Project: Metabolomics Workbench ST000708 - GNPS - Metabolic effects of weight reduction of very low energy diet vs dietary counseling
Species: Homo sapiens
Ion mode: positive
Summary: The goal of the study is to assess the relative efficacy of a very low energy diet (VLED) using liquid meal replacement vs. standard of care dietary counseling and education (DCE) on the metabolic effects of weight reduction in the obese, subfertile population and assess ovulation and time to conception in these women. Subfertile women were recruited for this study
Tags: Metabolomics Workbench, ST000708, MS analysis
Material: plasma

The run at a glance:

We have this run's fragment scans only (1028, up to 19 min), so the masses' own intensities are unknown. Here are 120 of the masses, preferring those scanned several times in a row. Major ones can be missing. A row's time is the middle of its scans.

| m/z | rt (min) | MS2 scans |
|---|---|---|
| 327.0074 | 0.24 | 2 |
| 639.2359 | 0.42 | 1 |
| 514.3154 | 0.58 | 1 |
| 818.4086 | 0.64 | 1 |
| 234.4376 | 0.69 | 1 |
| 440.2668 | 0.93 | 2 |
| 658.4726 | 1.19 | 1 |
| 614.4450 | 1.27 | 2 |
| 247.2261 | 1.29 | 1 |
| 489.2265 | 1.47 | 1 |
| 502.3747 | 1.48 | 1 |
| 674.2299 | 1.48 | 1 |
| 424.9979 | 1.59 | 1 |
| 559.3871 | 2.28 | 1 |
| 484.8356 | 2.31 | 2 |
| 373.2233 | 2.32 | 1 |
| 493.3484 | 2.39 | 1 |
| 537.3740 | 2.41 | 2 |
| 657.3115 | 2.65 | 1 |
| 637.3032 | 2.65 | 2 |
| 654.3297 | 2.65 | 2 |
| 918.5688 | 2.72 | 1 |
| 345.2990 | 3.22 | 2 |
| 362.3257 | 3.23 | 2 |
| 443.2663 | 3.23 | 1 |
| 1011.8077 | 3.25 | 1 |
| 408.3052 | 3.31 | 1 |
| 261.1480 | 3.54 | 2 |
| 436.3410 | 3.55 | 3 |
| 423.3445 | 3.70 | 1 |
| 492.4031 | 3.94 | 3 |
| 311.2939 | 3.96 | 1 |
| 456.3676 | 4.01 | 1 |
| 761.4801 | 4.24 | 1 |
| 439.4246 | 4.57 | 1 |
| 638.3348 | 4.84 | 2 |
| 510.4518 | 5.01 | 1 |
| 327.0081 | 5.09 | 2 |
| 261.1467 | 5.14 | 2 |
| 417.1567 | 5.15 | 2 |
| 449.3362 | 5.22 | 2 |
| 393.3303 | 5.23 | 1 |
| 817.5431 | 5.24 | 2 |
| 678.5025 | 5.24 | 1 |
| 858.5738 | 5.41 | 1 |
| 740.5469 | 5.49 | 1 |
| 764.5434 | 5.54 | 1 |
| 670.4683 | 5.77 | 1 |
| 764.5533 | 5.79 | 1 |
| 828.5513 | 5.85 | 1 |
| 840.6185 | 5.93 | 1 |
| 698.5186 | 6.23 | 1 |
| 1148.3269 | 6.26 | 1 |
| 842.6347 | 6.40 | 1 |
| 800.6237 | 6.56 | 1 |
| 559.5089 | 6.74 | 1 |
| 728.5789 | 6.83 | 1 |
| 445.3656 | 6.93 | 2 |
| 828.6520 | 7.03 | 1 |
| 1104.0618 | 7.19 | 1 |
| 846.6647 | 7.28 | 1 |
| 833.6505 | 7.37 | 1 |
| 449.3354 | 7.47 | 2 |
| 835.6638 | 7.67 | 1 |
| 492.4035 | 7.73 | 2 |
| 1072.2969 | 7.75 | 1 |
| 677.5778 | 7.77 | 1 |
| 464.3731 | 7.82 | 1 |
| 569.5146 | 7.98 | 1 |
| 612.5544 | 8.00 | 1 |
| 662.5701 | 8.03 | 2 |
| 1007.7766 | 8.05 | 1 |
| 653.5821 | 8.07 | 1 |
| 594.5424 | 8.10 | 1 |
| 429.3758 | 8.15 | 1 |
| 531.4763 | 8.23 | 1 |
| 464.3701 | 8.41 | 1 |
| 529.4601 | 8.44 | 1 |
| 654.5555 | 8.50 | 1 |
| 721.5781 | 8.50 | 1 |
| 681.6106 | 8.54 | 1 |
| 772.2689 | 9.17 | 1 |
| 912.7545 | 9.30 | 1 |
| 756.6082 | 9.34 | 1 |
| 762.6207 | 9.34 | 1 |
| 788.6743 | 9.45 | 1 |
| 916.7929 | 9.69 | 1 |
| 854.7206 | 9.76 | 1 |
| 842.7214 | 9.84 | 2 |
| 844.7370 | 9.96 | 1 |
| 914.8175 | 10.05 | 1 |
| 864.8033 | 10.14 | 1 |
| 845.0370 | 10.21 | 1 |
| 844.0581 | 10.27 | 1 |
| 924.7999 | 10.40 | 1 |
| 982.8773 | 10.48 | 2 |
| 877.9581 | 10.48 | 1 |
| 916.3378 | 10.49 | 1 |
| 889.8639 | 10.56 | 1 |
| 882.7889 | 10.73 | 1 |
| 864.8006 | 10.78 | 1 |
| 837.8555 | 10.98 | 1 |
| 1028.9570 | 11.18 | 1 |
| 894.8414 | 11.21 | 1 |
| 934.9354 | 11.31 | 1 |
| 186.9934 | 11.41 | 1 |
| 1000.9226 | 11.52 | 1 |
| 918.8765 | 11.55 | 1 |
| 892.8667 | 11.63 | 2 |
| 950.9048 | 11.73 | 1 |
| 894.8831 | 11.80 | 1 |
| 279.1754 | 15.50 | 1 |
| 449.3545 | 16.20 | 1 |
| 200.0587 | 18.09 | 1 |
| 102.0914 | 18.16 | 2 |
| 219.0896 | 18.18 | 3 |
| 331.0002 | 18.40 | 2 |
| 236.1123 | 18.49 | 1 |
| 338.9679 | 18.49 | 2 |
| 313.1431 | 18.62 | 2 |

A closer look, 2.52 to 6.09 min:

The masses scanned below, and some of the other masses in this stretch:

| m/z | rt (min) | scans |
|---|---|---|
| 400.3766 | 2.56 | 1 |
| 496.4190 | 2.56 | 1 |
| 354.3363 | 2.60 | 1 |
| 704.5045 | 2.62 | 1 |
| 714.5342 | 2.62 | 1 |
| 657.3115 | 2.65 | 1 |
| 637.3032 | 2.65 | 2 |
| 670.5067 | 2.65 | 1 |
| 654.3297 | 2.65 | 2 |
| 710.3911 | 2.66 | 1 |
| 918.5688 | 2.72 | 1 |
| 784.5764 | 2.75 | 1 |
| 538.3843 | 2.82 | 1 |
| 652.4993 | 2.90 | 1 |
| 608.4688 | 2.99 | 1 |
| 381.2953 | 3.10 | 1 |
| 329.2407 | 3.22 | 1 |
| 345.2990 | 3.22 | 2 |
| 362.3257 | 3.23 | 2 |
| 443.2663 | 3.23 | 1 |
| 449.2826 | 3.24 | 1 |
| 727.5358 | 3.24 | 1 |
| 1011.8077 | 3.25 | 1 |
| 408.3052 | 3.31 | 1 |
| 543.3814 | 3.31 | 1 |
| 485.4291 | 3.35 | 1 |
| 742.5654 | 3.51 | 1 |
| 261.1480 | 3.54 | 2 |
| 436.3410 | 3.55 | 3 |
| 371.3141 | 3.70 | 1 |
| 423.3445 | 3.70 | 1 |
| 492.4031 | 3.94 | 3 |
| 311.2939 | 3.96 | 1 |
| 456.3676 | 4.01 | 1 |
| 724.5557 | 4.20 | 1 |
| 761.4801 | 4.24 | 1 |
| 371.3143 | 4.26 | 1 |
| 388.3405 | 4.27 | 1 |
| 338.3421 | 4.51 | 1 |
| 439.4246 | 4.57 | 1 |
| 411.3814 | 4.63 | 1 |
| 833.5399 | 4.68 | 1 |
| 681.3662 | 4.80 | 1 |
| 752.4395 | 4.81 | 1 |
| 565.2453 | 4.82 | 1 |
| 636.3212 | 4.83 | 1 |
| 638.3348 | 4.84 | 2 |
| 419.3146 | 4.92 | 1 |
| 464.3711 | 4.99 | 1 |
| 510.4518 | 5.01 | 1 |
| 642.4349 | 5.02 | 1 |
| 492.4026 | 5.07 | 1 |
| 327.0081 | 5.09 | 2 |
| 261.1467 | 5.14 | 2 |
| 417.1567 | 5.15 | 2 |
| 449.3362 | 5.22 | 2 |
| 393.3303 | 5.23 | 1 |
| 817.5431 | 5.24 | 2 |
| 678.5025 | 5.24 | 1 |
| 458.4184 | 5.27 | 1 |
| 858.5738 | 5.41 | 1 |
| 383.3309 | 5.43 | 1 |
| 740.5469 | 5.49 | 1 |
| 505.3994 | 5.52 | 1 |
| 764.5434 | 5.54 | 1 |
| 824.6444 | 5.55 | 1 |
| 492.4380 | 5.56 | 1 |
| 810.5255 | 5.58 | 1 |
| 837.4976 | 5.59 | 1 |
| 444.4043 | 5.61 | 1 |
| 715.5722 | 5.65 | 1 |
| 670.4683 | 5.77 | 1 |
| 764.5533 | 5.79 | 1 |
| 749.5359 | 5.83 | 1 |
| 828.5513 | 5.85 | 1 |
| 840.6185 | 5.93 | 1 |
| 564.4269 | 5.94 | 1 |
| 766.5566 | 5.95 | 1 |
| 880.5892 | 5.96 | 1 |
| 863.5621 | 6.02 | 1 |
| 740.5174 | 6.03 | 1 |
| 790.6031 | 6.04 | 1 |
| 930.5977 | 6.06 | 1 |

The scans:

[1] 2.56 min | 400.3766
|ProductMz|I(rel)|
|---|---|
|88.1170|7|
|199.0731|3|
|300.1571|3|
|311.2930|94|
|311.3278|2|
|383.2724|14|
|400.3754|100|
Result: Ranked ion formulas (unconfirmed): C24H50NO3+ 0.33.

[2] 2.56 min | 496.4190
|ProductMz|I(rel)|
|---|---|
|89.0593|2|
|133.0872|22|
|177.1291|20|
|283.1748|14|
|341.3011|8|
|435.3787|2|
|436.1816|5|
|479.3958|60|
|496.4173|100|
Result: Composition C26H58NO7+; not identified further. (p = 0.99). Class: Organooxygen compounds.
Assigned peaks:
283.1748: C12H27O7+
479.3958: C26H55O7+ loss of NH3
496.4173: C26H58NO7+ (precursor)

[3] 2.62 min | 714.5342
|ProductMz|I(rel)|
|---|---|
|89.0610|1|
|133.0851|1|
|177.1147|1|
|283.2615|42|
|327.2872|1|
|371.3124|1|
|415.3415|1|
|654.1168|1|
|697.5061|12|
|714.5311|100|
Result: [M+NH4]+ of C36H72O12; probably CCCCCCCCCCCCCCCC(=O)OCCOCCOCCOCCOCCOCCOCCOCCOCCOCCO or a near isomer. (p = 0.70). Class: Fatty Acyls.
Assigned peaks:
283.2615: C18H35O2+
697.5061: C36H73O12+ loss of NH3
714.5311: C36H76NO12+ (precursor)

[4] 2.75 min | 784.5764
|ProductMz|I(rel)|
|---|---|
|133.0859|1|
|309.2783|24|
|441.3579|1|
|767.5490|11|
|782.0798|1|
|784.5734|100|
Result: Ion C40H82NO13+, likely [M+NH4]+ of C40H78O13; structure open. (p = 0.91).
Ranked candidates for C40H78O13 [M+NH4]+:
CCCCCCCCC=CCCCCCCCC(=O)OCCOCCOCCOCCOCCOCCOCCOCCOCCOCCOCCO (in silico), p=18%
not listed, p=82%
Assigned peaks:
309.2783: C20H37O2+
767.5490: C40H79O13+ loss of NH3
784.5734: C40H82NO13+ (precursor)

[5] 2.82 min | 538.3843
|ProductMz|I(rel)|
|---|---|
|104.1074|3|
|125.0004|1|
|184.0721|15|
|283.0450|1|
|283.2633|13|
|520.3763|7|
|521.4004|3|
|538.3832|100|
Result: Level 3: LPC 19:0 | C27H56NO7P | [M+H]+.
Assigned peaks:
104.1074: C5H14NO+
125.0004: C2H6O4P+
184.0721: C5H15NO4P+
283.2633: C18H35O2+
520.3763: C27H55NO6P+ loss of H2O
538.3832: C27H57NO7P+ (precursor)

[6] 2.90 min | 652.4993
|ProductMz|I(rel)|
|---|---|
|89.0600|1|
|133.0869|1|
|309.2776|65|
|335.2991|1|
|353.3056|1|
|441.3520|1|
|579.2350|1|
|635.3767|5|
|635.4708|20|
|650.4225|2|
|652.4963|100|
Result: Ion C34H70NO10+, likely [M+NH4]+ of C34H66O10; structure open. (p = 0.99).
Ranked candidates for C34H66O10 [M+NH4]+:
CCCCCCCCC=CCCCCCCCC(=O)OCCOCCOCCOCCOCCOCCOCCOCCO, p=46%
not listed, p=54%
Assigned peaks:
309.2776: C20H37O2+
635.4708: C34H67O10+ loss of NH3
652.4963: C34H70NO10+ (precursor)

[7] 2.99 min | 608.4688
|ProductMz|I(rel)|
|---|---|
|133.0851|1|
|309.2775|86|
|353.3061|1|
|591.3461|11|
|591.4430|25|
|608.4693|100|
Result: Ion C32H66NO9+, likely [M+NH4]+ of C32H62O9; structure open. (p = 1.00).
Ranked candidates for C32H62O9 [M+NH4]+:
CCCCCCCCC=CCCCCCCCC(=O)OCCOCCOCCOCCOCCOCCOCCO (in silico), p=16%
not listed, p=84%
Assigned peaks:
309.2775: C20H37O2+
591.4430: C32H63O9+ loss of NH3
608.4693: C32H66NO9+ (precursor)

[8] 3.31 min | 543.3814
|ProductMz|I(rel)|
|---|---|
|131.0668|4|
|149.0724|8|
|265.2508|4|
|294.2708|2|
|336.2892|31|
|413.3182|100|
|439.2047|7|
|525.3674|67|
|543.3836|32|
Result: Ion C29H55N2O5S+, likely [M+H]+ of C29H54N2O5S; structure open. (p = 0.95). Class: Fatty Acyls.
Ranked candidates for C29H54N2O5S [M+H]+:
CCCCCCCCC=CCCCCCCCC(=O)SCCNC(=O)CCNC(=O)C(O)C(C)(C)CO (in silico), p=17%
not listed, p=83%
Assigned peaks:
336.2892: C21H38NO2+
413.3182: C23H45N2O2S+ loss of C6H10O3
525.3674: C29H53N2O4S+ loss of H2O
543.3836: C29H55N2O5S+ (precursor)

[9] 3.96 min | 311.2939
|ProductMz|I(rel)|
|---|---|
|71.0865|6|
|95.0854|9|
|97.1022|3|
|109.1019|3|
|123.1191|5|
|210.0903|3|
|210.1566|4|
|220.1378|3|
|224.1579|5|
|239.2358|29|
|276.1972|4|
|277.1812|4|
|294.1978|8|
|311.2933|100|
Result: Composition C20H39O2+; not identified further. (p = 0.97).
Ranked candidates for C20H38O2 [M+H]+:
oleyl acetate, CCCCCCCCC=CCCCCCCCCOC(C)=O, p=16%
Vaccenyl acetate, CCCCCCC=CCCCCCCCCCCOC(C)=O, p=4%
icosa-11,14-diene-1,2-diol, CCCCCC=CCC=CCCCCCCCCC(O)CO, p=3%
not listed, p=77%
Assigned peaks:
71.0865: C5H11+
95.0854: C7H11+
109.1019: C8H13+
239.2358: C16H31O+ loss of C4H8O
311.2933: C20H39O2+ (precursor)

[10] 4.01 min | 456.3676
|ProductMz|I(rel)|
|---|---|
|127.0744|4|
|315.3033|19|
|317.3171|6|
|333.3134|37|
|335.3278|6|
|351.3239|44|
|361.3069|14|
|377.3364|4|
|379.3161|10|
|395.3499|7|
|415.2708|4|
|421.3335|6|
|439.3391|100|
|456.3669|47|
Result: Ion C26H50NO5+, likely [M+NH4]+ of C26H46O5; structure open. (p = 0.99).
Ranked candidates for C26H46O5 [M+NH4]+:
CCCCCCCCCCCCCCCCCC=C1CC(CO)(COC(C)=O)OC1=O, p=46%
not listed, p=54%
Assigned peaks:
127.0744: C7H11O2+
315.3033: C23H39+
333.3134: C23H41O+ loss of C3H9NO4
335.3278: C23H43O+ loss of C3H7NO4
351.3239: C23H43O2+ loss of C3H7NO3
361.3069: C24H41O2+
395.3499: C25H47O3+ loss of CH3NO2
439.3391: C26H47O5+ loss of NH3
456.3669: C26H50NO5+ (precursor)

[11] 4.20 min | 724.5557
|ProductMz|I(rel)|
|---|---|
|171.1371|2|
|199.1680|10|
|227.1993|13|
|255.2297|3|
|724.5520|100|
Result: Tentatively CCCCCCCCCCCC(=O)OCCOCCOCCOCCOCCOCCOCCOCCOC(=O)CCCCCCCCC or a related isomer (C38H74O11, [M+NH4]+). (p = 0.56).
Assigned peaks:
171.1371: C10H19O2+
199.1680: C12H23O2+
227.1993: C14H27O2+
255.2297: C16H31O2+
724.5520: C38H78NO11+ (precursor)

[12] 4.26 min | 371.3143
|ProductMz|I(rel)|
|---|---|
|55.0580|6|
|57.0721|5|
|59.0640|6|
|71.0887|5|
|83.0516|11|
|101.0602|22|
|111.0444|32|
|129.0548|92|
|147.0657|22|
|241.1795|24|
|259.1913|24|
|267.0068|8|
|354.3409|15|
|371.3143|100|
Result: Level 2: Di(2-ethylhexyl) adipate | C22H42O4 | [M+H]+ | CCCCC(CC)COC(=O)CCCCC(=O)OCC(CC)CCCC.
Assigned peaks:
101.0602: C5H9O2+
111.0444: C6H7O2+
129.0548: C6H9O3+
147.0657: C6H11O4+
241.1795: C14H25O3+ loss of C8H18O
259.1913: C14H27O4+ loss of C8H16
371.3143: C22H43O4+ (precursor)

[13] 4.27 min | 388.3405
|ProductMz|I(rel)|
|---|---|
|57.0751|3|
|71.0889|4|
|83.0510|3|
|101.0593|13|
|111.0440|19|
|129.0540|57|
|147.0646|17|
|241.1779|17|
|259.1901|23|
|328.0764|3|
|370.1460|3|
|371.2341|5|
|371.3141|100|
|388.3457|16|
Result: Elutes with scan 12, and together they fit one molecule, C22H42O4, as [M+H]+ there and [M+NH4]+ here. So this ion is probably C22H46NO4+.
Assigned peaks:
101.0593: C5H9O2+
111.0440: C6H7O2+
129.0540: C6H9O3+
147.0646: C6H11O4+
259.1901: C14H27O4+ loss of C8H19N
371.3141: C22H43O4+ loss of NH3
388.3457: C22H46NO4+ (precursor)

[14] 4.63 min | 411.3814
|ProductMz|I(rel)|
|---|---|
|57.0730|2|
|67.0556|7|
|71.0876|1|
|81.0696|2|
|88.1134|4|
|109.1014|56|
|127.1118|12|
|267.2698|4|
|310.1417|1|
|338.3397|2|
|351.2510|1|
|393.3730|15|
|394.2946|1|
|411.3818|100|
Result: Composition C26H51O3+; not identified further. (p = 1.00).
Assigned peaks:
109.1014: C8H13+
127.1118: C8H15O+
393.3730: C26H49O2+ loss of H2O
411.3818: C26H51O3+ (precursor)

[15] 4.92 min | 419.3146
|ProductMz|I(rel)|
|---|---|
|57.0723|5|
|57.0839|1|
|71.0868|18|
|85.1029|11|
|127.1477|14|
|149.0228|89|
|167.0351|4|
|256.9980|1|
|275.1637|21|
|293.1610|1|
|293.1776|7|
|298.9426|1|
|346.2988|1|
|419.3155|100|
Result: Composition C26H43O4+; not identified further. Another ion of the same compound would help confirm this. (p = 0.90).
Assigned peaks:
127.1477: C9H19+
149.0228: C8H5O3+
275.1637: C17H23O3+ loss of C9H20O
419.3155: C26H43O4+ (precursor)

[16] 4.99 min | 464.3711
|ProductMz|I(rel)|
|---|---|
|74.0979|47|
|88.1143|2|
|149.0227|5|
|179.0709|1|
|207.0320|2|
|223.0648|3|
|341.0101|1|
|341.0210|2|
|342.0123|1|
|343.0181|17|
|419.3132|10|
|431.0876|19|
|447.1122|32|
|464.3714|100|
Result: Ion formula probably C28H50NO4+. Another ion of the same compound would help confirm this.

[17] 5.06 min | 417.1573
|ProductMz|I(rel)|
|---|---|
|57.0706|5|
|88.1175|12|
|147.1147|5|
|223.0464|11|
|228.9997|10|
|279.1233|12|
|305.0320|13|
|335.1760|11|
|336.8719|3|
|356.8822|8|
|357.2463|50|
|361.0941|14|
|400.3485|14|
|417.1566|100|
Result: Mass differences fit C4H8 to 361.0941. Low-mass fragments fit 57.0706 C4H9+.

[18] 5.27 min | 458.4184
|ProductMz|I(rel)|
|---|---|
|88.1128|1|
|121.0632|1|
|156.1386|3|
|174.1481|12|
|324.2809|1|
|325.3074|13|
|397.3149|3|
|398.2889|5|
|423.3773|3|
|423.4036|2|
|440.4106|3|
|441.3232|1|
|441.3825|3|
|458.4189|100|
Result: Ion C27H56NO4+, likely [M+H]+ of C27H55NO4; structure open. (p = 0.88).
Ranked candidates for C27H55NO4 [M+H]+:
CCCCCCCCCCCCCCCCCC(=O)OC(C)CN(CC(C)O)CC(C)O (in silico), p=10%
not listed, p=90%
Assigned peaks:
88.1128: C5H14N+
156.1386: C9H18NO+
174.1481: C9H20NO2+
325.3074: C21H41O2+ loss of C6H15NO2
440.4106: C27H54NO3+ loss of H2O
458.4189: C27H56NO4+ (precursor)

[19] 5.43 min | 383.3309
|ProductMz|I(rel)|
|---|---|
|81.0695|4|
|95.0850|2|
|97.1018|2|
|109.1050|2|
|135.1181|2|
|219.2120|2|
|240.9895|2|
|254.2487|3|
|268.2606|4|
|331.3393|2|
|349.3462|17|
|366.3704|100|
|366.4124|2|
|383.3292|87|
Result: Ion formula probably C27H43O+. This spectrum alone may not be enough to confirm it. Some main peaks are unassigned, so the spectrum may be mixed.

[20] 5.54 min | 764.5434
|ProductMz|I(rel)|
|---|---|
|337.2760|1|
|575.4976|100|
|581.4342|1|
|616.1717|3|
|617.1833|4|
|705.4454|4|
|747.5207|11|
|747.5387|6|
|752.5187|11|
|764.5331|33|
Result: Fragments are those of a phosphatidylglycerol (or its isomer BMP). Mass fits PG 34:2, C40H75O10P, as [M+NH4]+.

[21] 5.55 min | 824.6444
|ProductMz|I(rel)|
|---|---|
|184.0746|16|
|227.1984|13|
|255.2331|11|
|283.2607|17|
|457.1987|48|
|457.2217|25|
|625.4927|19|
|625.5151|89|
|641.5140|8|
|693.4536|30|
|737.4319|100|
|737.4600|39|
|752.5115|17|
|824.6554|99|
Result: Ion formula probably C44H90NO12+. This spectrum alone may not be enough to confirm it.

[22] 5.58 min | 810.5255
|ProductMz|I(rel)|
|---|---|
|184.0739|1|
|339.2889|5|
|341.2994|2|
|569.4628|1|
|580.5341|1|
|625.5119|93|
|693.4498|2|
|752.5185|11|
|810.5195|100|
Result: Level 3: PS 38:5 | C44H76NO10P | [M+H]+.
Assigned peaks:
339.2889: C21H39O3+
752.5185: C42H75NO8P+ loss of C2H2O2
810.5195: C44H77NO10P+ (precursor)

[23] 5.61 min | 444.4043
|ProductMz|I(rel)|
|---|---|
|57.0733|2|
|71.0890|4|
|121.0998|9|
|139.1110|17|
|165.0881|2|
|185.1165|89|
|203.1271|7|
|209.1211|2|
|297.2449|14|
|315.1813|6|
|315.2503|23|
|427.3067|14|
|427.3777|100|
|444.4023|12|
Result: Composition C26H54NO4+; not identified further. (p = 1.00). Class: Fatty Acyls.
Assigned peaks:
121.0998: C9H13+
139.1110: C9H15O+
185.1165: C10H17O3+
203.1271: C10H19O4+
315.2503: C18H35O4+ loss of C8H19N
427.3777: C26H51O4+ loss of NH3
444.4023: C26H54NO4+ (precursor)

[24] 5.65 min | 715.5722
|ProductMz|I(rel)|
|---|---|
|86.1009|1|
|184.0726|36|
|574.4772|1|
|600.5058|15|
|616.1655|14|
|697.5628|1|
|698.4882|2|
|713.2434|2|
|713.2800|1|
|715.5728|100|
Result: SM 35:2;O2, C40H79N2O6P, [M+H]+; sphingomyelin by its class-specific fragments.
Assigned peaks:
184.0726: C5H15NO4P+
715.5728: C40H80N2O6P+ (precursor)

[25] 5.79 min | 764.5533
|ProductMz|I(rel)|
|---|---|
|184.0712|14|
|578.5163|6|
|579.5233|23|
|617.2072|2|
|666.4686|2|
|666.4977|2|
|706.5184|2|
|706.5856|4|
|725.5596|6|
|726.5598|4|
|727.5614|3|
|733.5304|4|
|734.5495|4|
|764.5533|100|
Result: [M+H]+ of PC O-36:6, C44H78NO7P (rule-based lipid annotation).
Assigned peaks:
666.4977: C42H69NO3P+
706.5184: C41H73NO6P+ loss of C3H6O
734.5495: C43H77NO6P+ loss of CH2O
764.5533: C44H79NO7P+ (precursor)

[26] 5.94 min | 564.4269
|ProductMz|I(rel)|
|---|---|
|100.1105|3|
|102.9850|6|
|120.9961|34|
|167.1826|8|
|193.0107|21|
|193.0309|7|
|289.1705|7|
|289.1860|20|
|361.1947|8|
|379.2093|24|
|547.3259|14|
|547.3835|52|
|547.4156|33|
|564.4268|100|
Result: Composition C30H62NO6S+; not identified further. A better scan would help confirm this.

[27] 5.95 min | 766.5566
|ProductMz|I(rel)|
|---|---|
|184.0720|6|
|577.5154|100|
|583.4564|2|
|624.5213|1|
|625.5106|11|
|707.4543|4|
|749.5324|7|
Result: Fragments are those of a phosphatidylglycerol (or its isomer BMP). Mass fits PG 34:1, C40H77O10P, as [M+NH4]+.
Assigned peaks:
577.5154: C37H69O4+
625.5106: C34H74O7P+ loss of C6H7NO3
749.5324: C40H78O10P+ loss of NH3

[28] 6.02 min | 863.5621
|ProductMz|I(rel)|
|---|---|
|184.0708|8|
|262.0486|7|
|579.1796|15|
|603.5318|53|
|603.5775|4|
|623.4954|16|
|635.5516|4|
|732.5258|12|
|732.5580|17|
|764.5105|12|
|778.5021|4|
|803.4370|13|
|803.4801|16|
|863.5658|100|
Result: Ion formula probably C45H84O13P+. A better scan would help confirm this.

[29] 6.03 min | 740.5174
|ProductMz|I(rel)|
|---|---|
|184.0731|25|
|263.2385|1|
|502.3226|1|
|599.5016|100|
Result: Ion formula probably C41H75NO8P+. (p = 0.90). Class: Glycerophospholipids.
Assigned peaks:
184.0731: C5H15NO4P+
599.5016: C39H67O4+ loss of C2H8NO4P

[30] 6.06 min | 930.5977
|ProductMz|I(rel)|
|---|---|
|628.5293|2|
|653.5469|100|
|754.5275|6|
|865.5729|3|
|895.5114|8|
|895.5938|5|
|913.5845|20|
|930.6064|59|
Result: Ion C49H89NO13P+, likely [M+NH4]+ of C49H85O13P; structure open. (p = 0.98)

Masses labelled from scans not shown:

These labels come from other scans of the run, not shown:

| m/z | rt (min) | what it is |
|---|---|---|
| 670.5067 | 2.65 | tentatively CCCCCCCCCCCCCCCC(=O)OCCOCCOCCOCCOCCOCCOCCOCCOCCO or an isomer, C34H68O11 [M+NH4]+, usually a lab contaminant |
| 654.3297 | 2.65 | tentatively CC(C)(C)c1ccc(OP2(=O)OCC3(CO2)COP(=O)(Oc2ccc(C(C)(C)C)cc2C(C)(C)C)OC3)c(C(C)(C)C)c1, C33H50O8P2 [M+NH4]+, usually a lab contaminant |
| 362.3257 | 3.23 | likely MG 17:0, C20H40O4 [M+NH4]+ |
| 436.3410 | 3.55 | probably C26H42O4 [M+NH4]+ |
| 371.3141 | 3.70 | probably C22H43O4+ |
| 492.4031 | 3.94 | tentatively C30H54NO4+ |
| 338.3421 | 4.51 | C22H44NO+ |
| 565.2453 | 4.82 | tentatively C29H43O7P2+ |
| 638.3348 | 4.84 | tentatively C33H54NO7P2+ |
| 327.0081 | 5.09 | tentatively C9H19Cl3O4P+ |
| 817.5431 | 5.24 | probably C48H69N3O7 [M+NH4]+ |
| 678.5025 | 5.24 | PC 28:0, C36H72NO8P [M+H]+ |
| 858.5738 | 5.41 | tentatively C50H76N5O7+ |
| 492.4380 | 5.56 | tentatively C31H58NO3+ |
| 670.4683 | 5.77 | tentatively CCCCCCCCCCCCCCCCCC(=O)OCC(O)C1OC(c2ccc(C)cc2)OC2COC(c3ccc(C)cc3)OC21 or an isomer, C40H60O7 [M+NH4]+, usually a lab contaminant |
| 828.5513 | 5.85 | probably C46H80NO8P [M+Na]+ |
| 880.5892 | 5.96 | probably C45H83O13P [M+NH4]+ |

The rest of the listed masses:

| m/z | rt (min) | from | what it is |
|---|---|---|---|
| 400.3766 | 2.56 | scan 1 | no label |
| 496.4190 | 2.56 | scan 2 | C26H58NO7+ |
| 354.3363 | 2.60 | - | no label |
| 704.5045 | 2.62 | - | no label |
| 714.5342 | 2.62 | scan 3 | likely CCCCCCCCCCCCCCCC(=O)OCCOCCOCCOCCOCCOCCOCCOCCOCCOCCO or an isomer, C36H72O12 [M+NH4]+, usually a lab contaminant |
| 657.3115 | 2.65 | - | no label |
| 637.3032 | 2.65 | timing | probably [M+H]+ of the molecule that gives 654.3297 (C33H50O8P2), usually a lab contaminant |
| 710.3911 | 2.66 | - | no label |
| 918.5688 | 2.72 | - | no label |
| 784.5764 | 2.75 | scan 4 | probably C40H78O13 [M+NH4]+ |
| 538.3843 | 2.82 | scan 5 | LPC 19:0, C27H56NO7P [M+H]+ |
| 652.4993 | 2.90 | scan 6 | probably C34H66O10 [M+NH4]+ |
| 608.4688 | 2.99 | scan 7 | probably C32H62O9 [M+NH4]+ |
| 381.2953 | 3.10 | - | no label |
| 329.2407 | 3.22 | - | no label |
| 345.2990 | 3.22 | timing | probably [M+H]+ of the molecule that gives 362.3257 (likely MG 17:0) |
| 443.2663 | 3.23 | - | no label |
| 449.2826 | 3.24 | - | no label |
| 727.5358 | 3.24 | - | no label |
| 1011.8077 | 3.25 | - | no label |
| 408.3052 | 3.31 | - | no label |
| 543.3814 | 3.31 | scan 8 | probably C29H54N2O5S [M+H]+ |
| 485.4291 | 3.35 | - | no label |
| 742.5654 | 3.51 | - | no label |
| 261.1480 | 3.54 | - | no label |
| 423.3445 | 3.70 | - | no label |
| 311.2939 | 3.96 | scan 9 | C20H39O2+ |
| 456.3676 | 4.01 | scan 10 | probably C26H46O5 [M+NH4]+ |
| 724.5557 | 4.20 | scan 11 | tentatively CCCCCCCCCCCC(=O)OCCOCCOCCOCCOCCOCCOCCOCCOC(=O)CCCCCCCCC or an isomer, C38H74O11 [M+NH4]+, usually a lab contaminant |
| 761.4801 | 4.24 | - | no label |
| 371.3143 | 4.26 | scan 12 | putatively Di(2-ethylhexyl) adipate, C22H42O4 [M+H]+, usually a lab contaminant |
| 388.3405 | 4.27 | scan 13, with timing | probably [M+NH4]+ of the molecule that gives 371.3143 (putatively Di(2-ethylhexyl) adipate), usually a lab contaminant |
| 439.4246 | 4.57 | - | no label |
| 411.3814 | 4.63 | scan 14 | C26H51O3+ |
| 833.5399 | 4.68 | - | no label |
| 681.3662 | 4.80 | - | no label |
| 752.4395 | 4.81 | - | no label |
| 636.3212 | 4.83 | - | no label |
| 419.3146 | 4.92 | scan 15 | probably C26H43O4+ |
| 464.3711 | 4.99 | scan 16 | tentatively C28H50NO4+ |
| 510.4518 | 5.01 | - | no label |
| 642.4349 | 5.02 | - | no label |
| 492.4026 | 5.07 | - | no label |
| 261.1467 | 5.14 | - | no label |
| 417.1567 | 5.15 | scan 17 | no label |
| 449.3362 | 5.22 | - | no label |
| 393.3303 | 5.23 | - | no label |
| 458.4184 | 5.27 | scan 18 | probably C27H55NO4 [M+H]+ |
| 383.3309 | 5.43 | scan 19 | tentatively C27H43O+ (the spectrum may be mixed) |
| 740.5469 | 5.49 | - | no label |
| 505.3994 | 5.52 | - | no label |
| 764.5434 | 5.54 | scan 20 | PG 34:2 or its isomer BMP, C40H75O10P [M+NH4]+ |
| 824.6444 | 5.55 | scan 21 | tentatively C44H90NO12+ |
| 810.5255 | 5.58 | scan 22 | PS 38:5, C44H76NO10P [M+H]+ |
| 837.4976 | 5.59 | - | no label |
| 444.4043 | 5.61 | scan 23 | C26H54NO4+ |
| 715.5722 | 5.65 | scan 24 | SM 35:2;O2, C40H79N2O6P [M+H]+ |
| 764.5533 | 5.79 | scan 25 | PC O-36:6, C44H78NO7P [M+H]+ |
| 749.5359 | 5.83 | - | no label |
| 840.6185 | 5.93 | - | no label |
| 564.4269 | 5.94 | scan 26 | probably C30H62NO6S+ |
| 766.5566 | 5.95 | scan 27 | PG 34:1 or its isomer BMP, C40H77O10P [M+NH4]+ |
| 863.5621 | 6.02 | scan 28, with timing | probably [M+H]+ of the molecule that gives 880.5892 (C45H83O13P) |
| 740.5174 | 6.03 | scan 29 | tentatively C41H75NO8P+ |
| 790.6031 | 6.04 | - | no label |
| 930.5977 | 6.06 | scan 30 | probably C49H85O13P [M+NH4]+ |

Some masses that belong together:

- At 2.65 min, 2 masses probably come from one molecule, tentatively CC(C)(C)c1ccc(OP2(=O)OCC3(CO2)COP(=O)(Oc2ccc(C(C)(C)C)cc2C(C)(C)C)OC3)c(C(C)(C)C)c1 (C33H50O8P2), usually a lab contaminant: 654.3297 [M+NH4]+ and 637.3032 [M+H]+.
- At 3.23 min, 2 masses probably come from one molecule, likely MG 17:0 (C20H40O4): 362.3257 [M+NH4]+ and 345.2990 [M+H]+.
- At 4.26 min, 2 masses probably come from one molecule, putatively Di(2-ethylhexyl) adipate (C22H42O4), usually a lab contaminant: 371.3143 [M+H]+ and 388.3405 [M+NH4]+.
- At 5.96 min, 2 masses probably come from one molecule, C45H83O13P: 880.5892 [M+NH4]+ and 863.5621 [M+H]+.